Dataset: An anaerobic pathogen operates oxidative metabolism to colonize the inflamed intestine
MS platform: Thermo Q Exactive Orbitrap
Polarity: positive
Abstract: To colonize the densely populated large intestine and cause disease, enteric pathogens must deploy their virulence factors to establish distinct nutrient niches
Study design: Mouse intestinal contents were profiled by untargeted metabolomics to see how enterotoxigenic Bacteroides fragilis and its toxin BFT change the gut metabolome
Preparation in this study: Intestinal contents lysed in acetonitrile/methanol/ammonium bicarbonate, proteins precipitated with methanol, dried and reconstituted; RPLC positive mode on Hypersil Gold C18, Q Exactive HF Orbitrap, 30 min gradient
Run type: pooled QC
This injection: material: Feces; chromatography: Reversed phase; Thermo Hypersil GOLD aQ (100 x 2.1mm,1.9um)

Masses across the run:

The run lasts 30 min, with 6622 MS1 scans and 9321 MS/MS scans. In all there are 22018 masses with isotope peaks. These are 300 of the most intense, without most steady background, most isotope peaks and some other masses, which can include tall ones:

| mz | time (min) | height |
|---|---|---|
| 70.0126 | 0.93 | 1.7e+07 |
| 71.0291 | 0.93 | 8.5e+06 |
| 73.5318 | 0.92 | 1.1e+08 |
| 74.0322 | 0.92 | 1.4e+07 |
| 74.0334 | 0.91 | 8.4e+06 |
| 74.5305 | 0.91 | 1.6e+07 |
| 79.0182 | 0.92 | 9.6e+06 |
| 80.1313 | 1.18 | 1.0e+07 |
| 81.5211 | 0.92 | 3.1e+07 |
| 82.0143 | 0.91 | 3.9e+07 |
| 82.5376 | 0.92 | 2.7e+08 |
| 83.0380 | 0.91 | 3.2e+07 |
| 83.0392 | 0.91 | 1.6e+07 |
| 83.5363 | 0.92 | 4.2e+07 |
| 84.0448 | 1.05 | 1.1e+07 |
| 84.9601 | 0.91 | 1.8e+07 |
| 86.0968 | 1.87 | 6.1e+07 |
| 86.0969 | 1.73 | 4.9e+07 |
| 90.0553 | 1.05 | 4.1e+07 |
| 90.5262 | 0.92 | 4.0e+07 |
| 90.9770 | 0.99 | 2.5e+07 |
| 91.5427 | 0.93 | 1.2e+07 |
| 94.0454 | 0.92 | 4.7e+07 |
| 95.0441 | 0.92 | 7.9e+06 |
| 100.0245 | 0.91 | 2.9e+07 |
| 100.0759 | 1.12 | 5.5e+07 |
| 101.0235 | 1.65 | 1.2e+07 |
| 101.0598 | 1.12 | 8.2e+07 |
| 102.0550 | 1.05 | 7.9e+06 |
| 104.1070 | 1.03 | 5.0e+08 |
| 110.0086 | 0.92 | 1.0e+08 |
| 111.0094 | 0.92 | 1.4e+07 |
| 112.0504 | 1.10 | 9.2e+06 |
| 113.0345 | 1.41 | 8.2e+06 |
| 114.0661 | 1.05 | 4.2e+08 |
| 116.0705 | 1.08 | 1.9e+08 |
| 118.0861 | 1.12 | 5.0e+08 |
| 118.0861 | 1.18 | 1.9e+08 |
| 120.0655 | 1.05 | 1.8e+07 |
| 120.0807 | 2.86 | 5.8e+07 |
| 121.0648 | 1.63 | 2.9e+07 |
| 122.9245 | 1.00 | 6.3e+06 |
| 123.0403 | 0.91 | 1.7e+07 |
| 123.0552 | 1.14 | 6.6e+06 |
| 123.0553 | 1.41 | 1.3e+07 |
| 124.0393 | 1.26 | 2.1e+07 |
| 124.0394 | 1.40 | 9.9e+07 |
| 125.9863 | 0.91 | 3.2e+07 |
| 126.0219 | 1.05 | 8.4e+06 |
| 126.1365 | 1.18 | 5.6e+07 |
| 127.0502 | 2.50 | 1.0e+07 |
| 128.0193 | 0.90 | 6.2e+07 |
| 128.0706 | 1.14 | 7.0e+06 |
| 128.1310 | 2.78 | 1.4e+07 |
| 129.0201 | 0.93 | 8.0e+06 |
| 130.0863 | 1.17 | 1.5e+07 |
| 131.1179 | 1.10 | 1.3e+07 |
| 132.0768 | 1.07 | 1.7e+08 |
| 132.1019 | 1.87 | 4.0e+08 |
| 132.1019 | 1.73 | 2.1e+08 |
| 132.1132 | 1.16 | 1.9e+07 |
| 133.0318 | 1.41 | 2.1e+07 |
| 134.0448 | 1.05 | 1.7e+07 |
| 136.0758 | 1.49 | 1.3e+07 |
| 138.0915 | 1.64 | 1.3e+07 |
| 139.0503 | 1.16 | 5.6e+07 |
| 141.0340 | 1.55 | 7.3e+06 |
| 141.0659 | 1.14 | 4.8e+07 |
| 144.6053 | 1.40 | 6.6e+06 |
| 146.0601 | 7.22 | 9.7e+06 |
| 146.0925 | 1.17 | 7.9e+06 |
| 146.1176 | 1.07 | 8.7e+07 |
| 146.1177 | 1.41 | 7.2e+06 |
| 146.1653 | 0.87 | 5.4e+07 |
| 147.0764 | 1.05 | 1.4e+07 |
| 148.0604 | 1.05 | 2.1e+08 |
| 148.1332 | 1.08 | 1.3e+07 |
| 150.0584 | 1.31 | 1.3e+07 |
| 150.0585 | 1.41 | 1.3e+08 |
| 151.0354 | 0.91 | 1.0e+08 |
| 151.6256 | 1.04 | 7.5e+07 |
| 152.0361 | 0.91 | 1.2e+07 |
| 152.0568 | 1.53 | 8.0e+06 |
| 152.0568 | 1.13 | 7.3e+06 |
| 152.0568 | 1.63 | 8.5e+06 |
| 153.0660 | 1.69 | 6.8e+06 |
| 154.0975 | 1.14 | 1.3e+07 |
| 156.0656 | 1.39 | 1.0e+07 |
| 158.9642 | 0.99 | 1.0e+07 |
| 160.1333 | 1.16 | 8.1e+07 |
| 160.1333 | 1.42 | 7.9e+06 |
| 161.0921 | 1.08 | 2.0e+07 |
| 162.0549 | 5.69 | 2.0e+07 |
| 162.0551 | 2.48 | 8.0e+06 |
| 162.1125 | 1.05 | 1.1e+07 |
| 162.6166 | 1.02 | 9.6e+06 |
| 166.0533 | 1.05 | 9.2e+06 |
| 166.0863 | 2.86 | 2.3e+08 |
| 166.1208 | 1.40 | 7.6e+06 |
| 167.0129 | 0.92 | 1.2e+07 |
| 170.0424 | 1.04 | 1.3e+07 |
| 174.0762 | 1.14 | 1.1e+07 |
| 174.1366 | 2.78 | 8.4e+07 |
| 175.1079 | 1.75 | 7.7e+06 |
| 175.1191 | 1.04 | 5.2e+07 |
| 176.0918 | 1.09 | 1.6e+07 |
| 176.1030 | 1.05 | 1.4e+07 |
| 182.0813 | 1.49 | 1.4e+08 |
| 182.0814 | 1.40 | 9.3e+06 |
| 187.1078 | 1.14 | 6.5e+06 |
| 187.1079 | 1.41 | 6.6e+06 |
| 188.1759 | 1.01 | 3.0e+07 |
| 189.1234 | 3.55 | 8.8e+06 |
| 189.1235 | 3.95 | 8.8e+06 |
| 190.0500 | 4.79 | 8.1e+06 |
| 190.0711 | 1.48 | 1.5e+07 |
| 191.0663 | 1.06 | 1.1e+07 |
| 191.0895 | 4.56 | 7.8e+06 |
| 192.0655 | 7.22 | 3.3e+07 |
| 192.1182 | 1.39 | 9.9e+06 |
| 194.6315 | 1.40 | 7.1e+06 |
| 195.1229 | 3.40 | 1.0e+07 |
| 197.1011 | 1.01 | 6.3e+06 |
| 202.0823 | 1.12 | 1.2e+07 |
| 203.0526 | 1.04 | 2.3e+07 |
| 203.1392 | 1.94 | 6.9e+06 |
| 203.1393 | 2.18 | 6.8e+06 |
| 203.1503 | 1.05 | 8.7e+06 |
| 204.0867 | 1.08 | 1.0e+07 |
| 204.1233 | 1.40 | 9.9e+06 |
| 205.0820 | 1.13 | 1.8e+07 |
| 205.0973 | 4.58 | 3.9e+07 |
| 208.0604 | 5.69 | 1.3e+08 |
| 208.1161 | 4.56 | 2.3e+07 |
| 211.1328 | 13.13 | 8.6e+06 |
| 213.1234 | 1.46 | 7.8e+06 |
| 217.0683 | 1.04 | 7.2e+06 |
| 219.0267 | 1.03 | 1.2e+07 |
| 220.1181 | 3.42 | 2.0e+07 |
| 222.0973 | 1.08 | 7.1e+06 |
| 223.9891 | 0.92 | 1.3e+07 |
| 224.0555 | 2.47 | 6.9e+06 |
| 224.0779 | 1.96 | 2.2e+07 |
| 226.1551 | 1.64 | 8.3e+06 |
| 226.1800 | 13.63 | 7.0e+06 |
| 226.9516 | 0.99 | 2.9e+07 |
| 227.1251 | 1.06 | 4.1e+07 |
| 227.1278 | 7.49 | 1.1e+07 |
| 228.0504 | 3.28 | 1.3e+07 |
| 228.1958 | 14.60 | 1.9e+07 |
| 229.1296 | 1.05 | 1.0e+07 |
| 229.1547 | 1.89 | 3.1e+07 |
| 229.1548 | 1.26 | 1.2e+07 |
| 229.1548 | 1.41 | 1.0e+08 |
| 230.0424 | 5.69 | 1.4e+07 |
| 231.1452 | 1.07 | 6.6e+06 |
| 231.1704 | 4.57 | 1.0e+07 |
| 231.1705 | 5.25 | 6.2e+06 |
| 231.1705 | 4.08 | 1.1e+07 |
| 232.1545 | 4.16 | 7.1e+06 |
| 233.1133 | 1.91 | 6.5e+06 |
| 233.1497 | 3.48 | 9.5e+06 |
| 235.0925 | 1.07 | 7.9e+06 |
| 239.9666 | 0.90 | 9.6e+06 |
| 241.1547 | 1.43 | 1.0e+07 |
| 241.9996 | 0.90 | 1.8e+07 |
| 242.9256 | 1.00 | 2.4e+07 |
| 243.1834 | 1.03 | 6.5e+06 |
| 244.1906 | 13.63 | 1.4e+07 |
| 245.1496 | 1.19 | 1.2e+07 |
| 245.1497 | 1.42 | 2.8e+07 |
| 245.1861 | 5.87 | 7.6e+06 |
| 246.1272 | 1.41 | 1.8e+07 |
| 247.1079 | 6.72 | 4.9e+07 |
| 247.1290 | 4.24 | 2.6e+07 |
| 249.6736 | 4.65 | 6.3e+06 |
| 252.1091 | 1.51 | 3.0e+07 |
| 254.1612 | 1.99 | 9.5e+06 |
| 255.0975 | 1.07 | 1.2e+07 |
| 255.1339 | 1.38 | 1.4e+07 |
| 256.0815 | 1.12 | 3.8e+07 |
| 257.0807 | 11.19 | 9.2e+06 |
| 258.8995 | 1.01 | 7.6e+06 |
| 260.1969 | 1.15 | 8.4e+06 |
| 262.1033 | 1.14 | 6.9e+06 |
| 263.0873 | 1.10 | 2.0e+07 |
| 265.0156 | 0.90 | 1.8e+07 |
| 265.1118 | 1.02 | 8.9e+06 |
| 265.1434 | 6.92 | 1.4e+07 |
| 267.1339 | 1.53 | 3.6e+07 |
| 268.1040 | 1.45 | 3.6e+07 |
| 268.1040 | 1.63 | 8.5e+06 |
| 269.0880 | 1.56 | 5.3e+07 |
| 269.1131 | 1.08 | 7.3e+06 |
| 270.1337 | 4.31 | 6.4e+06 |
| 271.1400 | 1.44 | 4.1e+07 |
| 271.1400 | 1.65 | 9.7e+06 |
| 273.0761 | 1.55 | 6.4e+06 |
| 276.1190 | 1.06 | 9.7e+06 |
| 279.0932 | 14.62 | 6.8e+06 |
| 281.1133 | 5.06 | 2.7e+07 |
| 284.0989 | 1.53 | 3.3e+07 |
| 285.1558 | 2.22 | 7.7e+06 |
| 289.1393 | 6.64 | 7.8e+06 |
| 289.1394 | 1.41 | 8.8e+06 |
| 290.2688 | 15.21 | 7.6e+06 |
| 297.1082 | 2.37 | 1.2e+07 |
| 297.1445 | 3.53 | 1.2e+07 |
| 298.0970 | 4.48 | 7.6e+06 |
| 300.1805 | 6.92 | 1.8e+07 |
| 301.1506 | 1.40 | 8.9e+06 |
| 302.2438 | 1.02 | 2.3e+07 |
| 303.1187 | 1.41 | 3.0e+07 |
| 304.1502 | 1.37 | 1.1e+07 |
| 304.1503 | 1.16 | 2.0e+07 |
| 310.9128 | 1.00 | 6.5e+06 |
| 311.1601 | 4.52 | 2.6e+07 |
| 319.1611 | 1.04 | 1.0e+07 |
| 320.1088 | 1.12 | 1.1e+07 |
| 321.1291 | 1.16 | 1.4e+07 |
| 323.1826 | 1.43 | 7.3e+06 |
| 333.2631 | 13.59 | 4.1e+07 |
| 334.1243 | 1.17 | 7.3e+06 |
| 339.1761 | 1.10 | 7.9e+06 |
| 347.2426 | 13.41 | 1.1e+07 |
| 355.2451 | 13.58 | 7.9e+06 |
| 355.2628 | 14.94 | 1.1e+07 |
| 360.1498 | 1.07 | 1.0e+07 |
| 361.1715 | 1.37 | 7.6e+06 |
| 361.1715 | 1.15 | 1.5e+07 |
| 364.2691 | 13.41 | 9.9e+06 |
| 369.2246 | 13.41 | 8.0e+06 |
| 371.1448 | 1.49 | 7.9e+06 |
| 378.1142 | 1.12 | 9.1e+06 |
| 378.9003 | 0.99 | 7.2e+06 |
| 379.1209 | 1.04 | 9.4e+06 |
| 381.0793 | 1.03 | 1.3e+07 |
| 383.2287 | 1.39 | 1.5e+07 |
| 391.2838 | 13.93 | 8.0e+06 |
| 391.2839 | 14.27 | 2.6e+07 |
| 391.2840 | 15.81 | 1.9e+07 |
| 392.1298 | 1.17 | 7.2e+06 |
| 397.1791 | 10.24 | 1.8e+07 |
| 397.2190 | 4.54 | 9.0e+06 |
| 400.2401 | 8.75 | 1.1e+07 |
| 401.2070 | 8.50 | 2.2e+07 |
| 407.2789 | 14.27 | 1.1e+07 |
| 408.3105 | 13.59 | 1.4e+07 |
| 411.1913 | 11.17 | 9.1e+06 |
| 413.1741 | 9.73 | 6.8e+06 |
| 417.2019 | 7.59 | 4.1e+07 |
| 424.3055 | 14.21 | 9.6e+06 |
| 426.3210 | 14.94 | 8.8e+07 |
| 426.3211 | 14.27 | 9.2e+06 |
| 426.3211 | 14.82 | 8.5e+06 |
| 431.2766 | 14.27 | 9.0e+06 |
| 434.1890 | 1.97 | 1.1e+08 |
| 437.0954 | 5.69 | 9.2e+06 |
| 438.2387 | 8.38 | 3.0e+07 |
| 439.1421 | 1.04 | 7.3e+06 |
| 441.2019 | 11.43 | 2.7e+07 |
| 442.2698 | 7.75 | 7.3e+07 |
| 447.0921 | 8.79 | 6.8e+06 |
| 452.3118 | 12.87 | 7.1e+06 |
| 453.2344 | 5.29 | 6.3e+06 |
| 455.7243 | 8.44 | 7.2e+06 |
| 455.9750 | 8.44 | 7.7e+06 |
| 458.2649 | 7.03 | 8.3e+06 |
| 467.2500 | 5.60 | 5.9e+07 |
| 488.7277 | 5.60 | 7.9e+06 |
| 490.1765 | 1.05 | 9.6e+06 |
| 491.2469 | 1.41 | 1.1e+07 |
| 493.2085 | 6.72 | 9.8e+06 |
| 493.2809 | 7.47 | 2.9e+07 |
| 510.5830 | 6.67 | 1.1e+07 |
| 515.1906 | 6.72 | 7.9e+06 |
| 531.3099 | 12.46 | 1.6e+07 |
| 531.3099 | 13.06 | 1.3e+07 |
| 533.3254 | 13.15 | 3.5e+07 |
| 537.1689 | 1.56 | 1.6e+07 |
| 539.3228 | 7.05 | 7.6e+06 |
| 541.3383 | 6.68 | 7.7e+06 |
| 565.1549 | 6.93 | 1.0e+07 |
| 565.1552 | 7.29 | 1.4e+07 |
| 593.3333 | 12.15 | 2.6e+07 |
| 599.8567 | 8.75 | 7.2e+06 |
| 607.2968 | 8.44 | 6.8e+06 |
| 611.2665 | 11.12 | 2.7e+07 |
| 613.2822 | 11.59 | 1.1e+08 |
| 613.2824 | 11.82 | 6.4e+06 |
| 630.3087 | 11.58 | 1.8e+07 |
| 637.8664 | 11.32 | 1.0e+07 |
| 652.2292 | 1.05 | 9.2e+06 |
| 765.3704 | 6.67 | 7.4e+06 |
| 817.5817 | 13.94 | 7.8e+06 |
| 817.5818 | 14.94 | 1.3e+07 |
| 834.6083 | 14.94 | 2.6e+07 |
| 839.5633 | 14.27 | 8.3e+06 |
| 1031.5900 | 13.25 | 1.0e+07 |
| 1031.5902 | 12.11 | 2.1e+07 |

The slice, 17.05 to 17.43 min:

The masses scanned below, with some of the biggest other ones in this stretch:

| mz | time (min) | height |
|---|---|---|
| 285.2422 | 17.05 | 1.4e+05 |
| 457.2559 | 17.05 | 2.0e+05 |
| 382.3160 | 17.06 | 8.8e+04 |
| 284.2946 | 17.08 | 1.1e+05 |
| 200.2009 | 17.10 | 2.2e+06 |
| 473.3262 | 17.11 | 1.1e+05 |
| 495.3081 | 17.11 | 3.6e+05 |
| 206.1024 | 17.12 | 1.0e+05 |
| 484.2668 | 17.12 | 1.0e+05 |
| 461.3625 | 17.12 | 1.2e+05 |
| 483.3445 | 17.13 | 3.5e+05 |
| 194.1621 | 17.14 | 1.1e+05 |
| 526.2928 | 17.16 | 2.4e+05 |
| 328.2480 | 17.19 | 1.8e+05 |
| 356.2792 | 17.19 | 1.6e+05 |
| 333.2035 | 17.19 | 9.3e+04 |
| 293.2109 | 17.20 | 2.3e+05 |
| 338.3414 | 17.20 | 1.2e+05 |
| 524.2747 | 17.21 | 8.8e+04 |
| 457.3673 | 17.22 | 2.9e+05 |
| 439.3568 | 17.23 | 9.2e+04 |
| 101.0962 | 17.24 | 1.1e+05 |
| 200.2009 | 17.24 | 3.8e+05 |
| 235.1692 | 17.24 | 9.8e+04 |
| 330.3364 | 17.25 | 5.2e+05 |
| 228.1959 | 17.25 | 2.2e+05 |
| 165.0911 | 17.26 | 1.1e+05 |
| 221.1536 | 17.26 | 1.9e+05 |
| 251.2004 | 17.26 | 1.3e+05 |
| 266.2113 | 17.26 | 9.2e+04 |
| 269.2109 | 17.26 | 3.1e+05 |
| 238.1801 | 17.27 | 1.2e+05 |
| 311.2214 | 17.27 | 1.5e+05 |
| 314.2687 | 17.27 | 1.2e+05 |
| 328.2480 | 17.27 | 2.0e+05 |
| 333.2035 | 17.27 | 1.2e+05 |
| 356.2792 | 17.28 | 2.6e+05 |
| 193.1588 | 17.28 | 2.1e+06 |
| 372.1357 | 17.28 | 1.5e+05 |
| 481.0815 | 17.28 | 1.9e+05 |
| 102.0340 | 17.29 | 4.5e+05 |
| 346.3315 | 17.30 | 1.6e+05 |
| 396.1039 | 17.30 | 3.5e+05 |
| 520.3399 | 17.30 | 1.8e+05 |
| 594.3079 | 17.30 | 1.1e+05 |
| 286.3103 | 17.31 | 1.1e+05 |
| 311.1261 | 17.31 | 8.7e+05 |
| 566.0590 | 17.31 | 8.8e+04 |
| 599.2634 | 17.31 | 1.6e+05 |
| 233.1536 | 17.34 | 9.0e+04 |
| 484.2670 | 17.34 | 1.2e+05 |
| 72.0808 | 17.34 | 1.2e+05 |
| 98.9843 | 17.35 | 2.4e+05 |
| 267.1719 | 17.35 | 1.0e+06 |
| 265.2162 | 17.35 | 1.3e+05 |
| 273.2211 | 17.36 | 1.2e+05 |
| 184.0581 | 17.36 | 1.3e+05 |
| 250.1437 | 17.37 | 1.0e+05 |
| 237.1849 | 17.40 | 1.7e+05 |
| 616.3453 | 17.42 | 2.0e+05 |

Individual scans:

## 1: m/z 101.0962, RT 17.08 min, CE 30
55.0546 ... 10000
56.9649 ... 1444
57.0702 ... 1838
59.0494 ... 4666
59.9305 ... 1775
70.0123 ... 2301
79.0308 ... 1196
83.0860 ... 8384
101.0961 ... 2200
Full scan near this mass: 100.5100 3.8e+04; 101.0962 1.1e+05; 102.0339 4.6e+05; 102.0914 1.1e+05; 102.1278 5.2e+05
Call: Assigned product ions: 83.0860 C6H11+, 59.0494 C3H7O+, 57.0702 C4H9+, 55.0546 C4H7+. Likely formula C6H12O ([M+H]+, ion C6H13O+). (p = 0.90).
Candidates for C6H12O [M+H]+, with the chance of each:
- Methyl isobutyl ketone, CC(=O)CC(C)C 0.34
- 3-Hexen-1-ol, CCC=CCCO 0.03
- Ethyl isopropyl ketone, CCC(=O)C(C)C 0.03
- not listed 0.60

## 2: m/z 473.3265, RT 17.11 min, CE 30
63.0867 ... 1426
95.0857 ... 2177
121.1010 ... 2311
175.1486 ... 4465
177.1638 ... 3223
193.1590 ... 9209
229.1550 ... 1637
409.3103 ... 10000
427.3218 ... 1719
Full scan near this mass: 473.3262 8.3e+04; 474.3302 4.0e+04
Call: Assigned product ions: 409.3103 C28H41O2+, 193.1590 C13H21O+. Tentative composition C29H45O5+. (p = 0.90)

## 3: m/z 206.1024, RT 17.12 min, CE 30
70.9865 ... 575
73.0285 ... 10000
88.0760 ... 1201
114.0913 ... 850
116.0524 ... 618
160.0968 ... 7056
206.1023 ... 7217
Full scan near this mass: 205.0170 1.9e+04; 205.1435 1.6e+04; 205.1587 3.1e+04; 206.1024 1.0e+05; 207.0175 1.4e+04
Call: Assigned product ions: 160.0968 C7H14NO3+, 88.0760 C4H10NO+, 73.0285 C3H5O2+. Likely formula C8H15NO5 ([M+H]+, ion C8H16NO5+). (p = 0.89). Likely class: Carboxylic acids and derivatives.
Candidates for C8H15NO5 [M+H]+, with the chance of each:
- O=COCCN(CCO)CCOC=O (in silico) 0.12
- not listed 0.88

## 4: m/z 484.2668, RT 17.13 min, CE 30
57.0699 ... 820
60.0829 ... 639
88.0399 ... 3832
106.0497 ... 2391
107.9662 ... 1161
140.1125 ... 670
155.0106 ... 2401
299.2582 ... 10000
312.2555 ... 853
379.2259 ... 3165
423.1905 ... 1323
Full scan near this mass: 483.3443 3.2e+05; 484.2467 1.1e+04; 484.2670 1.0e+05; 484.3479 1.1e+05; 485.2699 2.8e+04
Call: Fragments: 379.2259 C18H36O6P+, 299.2582 C18H35O3+, 155.0106 C3H8O5P+, 88.0399 C3H6NO2+. A weak lead: LPS 15:0, C21H42NO9P, [M+H]+. (p = 0.56) The spectrum may be mixed.

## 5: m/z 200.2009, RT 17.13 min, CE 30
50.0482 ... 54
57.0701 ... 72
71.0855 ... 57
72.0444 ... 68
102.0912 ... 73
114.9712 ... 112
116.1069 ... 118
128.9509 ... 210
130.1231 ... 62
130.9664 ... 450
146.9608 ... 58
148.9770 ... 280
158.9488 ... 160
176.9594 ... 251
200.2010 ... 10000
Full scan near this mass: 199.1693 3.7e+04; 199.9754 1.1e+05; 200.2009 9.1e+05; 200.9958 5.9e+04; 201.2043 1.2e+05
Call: Fragments: 116.1069 C6H14NO+, 102.0912 C5H12NO+, 72.0444 C3H6NO+, 57.0701 C4H9+. Likely formula C12H25NO ([M+H]+, ion C12H26NO+).

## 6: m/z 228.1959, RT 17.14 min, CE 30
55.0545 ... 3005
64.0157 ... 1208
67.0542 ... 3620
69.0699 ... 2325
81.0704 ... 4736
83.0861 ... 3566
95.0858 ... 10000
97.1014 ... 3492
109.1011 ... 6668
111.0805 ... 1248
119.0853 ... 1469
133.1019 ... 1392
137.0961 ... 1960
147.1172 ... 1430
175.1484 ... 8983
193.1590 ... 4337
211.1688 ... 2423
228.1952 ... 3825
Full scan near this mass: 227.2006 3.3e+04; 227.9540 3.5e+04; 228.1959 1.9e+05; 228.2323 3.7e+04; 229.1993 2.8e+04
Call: Assigned ions: 175.1484 C13H19+, 109.1011 C8H13+, 95.0858 C7H11+. Composition C13H26NO2+; not identified further. (p = 1.00)

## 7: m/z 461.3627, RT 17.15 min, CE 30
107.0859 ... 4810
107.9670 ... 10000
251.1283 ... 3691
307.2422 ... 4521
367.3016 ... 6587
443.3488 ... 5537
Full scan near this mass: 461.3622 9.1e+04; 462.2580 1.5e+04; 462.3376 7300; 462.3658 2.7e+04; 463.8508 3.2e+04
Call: Assigned product ions: 251.1283 C14H19O4+, 107.0859 C8H11+. Tentative composition C29H49O4+.

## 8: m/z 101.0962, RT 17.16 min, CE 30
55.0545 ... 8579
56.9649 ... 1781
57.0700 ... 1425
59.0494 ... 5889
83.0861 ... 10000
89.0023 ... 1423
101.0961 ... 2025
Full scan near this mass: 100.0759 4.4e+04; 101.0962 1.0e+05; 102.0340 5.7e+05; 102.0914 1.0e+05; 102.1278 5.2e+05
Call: Assigned ions: 83.0861 C6H11+, 59.0494 C3H7O+, 57.0700 C4H9+, 55.0545 C4H7+. Likely formula C6H12O ([M+H]+, ion C6H13O+). (p = 0.72)

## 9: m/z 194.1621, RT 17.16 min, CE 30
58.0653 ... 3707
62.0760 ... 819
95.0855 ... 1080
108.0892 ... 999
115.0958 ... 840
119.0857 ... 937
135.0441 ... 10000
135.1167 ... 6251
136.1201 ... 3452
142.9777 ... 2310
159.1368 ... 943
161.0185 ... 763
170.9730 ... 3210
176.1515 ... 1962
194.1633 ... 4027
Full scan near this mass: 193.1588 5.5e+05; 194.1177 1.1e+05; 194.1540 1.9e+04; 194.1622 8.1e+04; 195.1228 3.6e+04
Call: Composition C13H21O+; not identified further. The selected precursor is its M+1 isotope peak. The spectrum may be mixed.

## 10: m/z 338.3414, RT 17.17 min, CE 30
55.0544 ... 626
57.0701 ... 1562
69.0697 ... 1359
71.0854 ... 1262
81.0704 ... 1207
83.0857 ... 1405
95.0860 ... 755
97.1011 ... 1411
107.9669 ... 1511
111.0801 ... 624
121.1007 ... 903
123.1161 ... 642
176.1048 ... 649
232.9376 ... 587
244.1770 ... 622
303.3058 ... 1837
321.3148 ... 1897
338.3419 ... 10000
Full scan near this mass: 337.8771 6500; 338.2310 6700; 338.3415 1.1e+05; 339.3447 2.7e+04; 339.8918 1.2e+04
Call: Peaks explained: 321.3148 C22H41O+, 303.3058 C22H39+, 97.1011 C7H13+, 83.0857 C6H11+, 69.0697 C5H9+, 57.0701 C4H9+. Composition C22H44NO+; not identified further. (p = 1.00) Likely class: Fatty Acyls.

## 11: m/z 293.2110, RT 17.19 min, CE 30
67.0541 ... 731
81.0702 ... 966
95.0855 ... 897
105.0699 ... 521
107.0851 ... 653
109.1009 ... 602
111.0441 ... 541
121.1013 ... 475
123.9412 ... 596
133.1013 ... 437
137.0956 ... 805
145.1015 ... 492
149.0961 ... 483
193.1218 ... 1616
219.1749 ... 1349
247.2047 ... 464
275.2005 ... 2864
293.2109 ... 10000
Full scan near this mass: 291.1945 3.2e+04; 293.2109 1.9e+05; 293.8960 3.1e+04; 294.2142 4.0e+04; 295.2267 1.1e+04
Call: Assigned product ions: 275.2005 C18H27O2+, 193.1218 C12H17O2+. Composition C18H29O3+; not identified further. (p = 0.99)

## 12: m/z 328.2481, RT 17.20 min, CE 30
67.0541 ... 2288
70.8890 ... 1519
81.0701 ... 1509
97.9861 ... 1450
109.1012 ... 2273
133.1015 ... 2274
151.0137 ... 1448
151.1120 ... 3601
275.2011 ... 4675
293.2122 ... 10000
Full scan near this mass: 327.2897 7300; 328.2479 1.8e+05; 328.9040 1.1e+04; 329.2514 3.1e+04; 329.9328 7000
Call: Composition C18H34NO4+; not identified further. (p = 1.00)

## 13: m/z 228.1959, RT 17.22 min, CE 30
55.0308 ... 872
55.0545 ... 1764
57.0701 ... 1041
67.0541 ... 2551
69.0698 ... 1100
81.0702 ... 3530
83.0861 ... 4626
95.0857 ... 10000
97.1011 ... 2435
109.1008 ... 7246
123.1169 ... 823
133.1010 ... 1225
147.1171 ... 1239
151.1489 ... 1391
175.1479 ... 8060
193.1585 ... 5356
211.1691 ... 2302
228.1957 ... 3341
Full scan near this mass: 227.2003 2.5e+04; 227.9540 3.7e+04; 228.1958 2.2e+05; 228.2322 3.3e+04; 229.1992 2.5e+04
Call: Composition C13H26NO2+; not identified further. (p = 1.00) Likely class: Fatty Acyls.

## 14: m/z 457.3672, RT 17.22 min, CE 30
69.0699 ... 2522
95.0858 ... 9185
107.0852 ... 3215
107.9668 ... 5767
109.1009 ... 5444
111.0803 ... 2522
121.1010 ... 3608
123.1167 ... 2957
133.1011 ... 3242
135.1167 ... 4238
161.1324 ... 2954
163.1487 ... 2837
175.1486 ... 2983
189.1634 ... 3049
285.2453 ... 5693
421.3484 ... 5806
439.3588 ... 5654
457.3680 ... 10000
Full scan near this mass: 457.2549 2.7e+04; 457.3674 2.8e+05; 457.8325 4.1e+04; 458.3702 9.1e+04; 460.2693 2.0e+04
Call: Peaks explained: 439.3588 C30H47O2+, 135.1167 C10H15+, 133.1011 C10H13+, 121.1010 C9H13+, 109.1009 C8H13+, 95.0858 C7H11+. Composition C30H49O3+; not identified further. (p = 1.00)

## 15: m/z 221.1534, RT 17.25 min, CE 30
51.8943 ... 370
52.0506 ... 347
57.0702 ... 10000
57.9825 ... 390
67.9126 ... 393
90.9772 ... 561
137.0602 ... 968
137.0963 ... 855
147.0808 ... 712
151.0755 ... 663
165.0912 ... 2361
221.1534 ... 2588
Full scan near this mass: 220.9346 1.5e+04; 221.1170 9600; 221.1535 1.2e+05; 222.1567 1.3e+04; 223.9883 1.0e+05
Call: Assigned ions: 165.0912 C10H13O2+, 137.0963 C9H13O+, 137.0602 C8H9O2+, 57.0702 C4H9+. Composition C14H21O2+; not identified further. (p = 1.00) Likely class: Prenol lipids.

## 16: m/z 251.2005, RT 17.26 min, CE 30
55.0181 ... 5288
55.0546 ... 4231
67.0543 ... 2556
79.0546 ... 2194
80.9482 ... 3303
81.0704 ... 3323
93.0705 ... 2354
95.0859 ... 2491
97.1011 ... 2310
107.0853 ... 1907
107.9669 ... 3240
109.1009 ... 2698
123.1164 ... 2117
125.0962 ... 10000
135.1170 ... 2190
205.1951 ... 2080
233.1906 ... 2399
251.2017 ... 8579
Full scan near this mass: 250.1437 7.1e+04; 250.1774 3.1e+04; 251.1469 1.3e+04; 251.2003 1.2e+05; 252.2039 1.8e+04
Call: Peaks explained: 125.0962 C8H13O+, 55.0181 C3H3O+. Composition C16H27O2+; not identified further. (p = 1.00)

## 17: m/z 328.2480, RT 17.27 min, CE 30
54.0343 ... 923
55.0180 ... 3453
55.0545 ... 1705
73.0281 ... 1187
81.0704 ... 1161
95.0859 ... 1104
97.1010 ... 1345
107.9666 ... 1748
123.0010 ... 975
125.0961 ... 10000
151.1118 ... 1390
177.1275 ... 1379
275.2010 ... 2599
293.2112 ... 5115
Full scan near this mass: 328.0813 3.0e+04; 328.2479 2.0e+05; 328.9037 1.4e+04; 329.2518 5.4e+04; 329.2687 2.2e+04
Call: Fragments: 293.2112 C18H29O3+, 125.0961 C8H13O+, 55.0180 C3H3O+. Composition C18H34NO4+; not identified further. (p = 0.96)

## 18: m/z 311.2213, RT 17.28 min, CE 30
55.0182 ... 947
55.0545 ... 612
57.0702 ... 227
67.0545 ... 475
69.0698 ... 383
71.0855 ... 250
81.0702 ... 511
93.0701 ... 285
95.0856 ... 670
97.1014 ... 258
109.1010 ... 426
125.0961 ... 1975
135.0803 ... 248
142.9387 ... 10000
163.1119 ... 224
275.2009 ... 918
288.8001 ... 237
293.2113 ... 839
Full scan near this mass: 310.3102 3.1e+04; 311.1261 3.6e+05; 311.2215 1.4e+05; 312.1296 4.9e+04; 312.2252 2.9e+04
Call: Elutes with scan 17, and the two masses fit one molecule, C18H30O4, as [M+NH4]+ there and [M+H]+ here. So this ion is probably C18H31O4+.

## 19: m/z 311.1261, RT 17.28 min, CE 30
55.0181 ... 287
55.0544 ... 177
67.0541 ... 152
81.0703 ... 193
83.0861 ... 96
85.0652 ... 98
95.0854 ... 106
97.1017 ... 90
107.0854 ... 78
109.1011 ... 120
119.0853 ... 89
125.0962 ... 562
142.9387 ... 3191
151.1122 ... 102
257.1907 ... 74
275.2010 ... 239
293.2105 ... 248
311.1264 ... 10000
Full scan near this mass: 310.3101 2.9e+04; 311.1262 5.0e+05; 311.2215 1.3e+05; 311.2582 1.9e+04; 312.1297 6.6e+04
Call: Small ions: 125.0962 C8H13O+, 81.0703 C6H9+, 55.0544 C4H7+, 55.0181 C3H3O+.

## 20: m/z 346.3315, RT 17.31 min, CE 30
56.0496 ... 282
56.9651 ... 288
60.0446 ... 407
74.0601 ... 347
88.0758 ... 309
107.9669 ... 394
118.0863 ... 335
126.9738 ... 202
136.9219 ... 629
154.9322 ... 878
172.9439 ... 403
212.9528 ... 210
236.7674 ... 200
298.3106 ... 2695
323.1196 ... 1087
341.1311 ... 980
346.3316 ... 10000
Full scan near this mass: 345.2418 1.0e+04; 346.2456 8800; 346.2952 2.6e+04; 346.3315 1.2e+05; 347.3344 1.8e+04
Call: Fragment formulas: 298.3106 C19H40NO+, 118.0863 C5H12NO2+, 88.0758 C4H10NO+, 74.0601 C3H8NO+, 60.0446 C2H6NO+, 56.0496 C3H6N+. Likely formula C20H43NO3 ([M+H]+, ion C20H44NO3+).

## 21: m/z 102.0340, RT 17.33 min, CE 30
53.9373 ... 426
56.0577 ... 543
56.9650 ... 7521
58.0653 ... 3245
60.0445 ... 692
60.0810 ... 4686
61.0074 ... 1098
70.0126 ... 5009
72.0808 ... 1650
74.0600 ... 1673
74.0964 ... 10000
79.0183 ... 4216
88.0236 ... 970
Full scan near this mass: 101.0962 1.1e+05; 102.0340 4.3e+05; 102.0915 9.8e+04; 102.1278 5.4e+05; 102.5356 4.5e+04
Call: Unassigned. The spectrum may be mixed.

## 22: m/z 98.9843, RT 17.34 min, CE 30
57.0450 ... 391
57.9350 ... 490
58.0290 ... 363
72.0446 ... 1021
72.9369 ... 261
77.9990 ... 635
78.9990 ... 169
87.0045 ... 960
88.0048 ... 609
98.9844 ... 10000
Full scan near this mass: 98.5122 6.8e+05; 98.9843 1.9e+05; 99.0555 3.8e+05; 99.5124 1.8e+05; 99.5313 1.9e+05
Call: No confident match or formula. The spectrum may be mixed.

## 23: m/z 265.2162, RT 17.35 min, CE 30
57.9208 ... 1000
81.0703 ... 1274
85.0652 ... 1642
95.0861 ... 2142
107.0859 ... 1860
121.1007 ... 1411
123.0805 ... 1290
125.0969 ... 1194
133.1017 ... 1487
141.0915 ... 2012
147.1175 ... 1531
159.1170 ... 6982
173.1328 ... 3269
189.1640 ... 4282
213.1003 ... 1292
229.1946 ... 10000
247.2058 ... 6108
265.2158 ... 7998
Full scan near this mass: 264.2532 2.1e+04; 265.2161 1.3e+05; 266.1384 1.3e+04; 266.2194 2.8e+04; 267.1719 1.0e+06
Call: Assigned product ions: 247.2058 C17H27O+, 229.1946 C17H25+, 189.1640 C14H21+, 141.0915 C8H13O2+, 107.0859 C8H11+, 95.0861 C7H11+. Composition C17H29O2+; not identified further. (p = 0.99)

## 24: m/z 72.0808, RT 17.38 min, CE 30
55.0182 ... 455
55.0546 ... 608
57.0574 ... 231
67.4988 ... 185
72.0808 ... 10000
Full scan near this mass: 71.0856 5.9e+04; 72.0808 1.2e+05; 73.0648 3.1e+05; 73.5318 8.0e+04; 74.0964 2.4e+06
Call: Likely formula C4H9N ([M+H]+, ion C4H10N+). (p = 0.91).
Candidates for C4H9N [M+H]+, with the chance of each:
- Pyrrolidine, C1CCNC1 0.35
- butan-2-imine, CCC(C)=N 0.04
- not listed 0.61

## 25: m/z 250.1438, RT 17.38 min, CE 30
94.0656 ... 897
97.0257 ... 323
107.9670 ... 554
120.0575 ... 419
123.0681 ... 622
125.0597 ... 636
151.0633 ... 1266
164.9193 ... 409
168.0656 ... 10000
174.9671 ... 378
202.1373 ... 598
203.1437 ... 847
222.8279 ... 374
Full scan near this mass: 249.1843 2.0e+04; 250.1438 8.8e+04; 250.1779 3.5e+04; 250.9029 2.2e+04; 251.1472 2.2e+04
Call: Peaks explained: 168.0656 C8H10NO3+, 94.0656 C6H8N+. Composition C14H20NO3+; not identified further. (p = 0.96)

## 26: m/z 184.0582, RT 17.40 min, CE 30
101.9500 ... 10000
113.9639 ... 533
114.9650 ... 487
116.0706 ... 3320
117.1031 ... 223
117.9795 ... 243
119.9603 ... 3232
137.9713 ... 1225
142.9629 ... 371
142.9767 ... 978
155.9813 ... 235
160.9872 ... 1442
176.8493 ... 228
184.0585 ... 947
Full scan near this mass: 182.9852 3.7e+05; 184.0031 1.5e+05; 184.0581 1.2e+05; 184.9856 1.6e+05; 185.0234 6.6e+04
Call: Likely inorganic or metal-containing ion. (p = 0.80) The spectrum may be mixed.

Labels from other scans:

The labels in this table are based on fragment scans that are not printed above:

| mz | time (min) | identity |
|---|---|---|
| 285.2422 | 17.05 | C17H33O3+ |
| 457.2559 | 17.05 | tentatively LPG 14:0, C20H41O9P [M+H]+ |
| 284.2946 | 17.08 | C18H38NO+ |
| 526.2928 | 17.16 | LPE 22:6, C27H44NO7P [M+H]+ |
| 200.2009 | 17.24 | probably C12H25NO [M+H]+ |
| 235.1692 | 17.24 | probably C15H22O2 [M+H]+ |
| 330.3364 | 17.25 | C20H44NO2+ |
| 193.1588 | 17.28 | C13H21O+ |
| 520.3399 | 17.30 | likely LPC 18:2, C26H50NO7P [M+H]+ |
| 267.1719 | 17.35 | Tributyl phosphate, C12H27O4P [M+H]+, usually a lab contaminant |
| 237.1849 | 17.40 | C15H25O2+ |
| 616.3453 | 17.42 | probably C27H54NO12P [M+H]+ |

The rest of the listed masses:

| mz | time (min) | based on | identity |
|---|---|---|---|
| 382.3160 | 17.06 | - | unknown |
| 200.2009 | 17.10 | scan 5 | probably C12H25NO [M+H]+ |
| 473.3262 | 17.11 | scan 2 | tentatively C29H45O5+ |
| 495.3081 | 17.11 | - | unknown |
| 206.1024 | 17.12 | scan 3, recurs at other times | probably C8H15NO5 [M+H]+ (perhaps background, or a peak's tail) |
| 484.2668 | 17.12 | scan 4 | tentatively LPS 15:0, C21H42NO9P [M+H]+ (the spectrum may be mixed) |
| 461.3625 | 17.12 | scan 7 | tentatively C29H49O4+ |
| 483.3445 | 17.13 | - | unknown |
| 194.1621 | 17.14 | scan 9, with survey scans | probably an isotope peak of 193.1588 |
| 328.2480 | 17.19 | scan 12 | C18H34NO4+ |
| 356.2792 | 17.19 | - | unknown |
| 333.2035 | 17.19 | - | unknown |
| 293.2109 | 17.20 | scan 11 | C18H29O3+ |
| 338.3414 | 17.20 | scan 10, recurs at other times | C22H44NO+ (perhaps background, or a peak's tail) |
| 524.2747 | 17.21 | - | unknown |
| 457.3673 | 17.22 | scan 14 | C30H49O3+ |
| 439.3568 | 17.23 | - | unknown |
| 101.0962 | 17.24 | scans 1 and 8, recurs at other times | probably C6H12O [M+H]+ (perhaps background, or a peak's tail) |
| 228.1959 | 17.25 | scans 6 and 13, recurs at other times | C13H26NO2+ (perhaps background, or a peak's tail) |
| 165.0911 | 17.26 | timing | probably an in-source fragment of the molecule that gives 221.1536 (C14H21O2+) |
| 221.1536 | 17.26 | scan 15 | C14H21O2+ |
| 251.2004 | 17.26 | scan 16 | C16H27O2+ |
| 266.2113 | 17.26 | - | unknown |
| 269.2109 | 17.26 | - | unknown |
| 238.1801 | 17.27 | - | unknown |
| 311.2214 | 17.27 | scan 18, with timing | probably [M+H]+ of the molecule that gives 328.2480 (C18H30O4) |
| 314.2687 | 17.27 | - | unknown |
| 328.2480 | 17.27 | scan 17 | C18H34NO4+, which with 311.2214 and 333.2035 fits [M+NH4]+ of C18H30O4 |
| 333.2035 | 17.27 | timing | probably [M+Na]+ of the molecule that gives 328.2480 (C18H30O4) |
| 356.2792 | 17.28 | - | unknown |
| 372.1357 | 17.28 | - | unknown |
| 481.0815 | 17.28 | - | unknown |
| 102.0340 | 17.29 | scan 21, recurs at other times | unknown (perhaps background, or a peak's tail) |
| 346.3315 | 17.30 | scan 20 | probably C20H43NO3 [M+H]+ |
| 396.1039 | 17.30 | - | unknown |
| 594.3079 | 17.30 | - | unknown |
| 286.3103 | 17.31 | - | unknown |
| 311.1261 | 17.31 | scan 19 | unknown |
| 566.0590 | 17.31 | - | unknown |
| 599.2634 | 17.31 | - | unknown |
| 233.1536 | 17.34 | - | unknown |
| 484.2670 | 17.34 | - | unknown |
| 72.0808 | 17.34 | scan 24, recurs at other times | probably C4H9N [M+H]+ (perhaps background, or a peak's tail) |
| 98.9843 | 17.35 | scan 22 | unknown |
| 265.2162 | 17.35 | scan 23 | C17H29O2+ |
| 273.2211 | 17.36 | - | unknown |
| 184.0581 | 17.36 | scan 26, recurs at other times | probably an inorganic or metal-containing ion (perhaps background, or a peak's tail) |
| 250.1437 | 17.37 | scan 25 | C14H20NO3+ |

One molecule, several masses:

- At 17.27 min, 3 masses probably come from one molecule, C18H30O4: 328.2480 [M+NH4]+, 311.2214 [M+H]+ and 333.2035 [M+Na]+.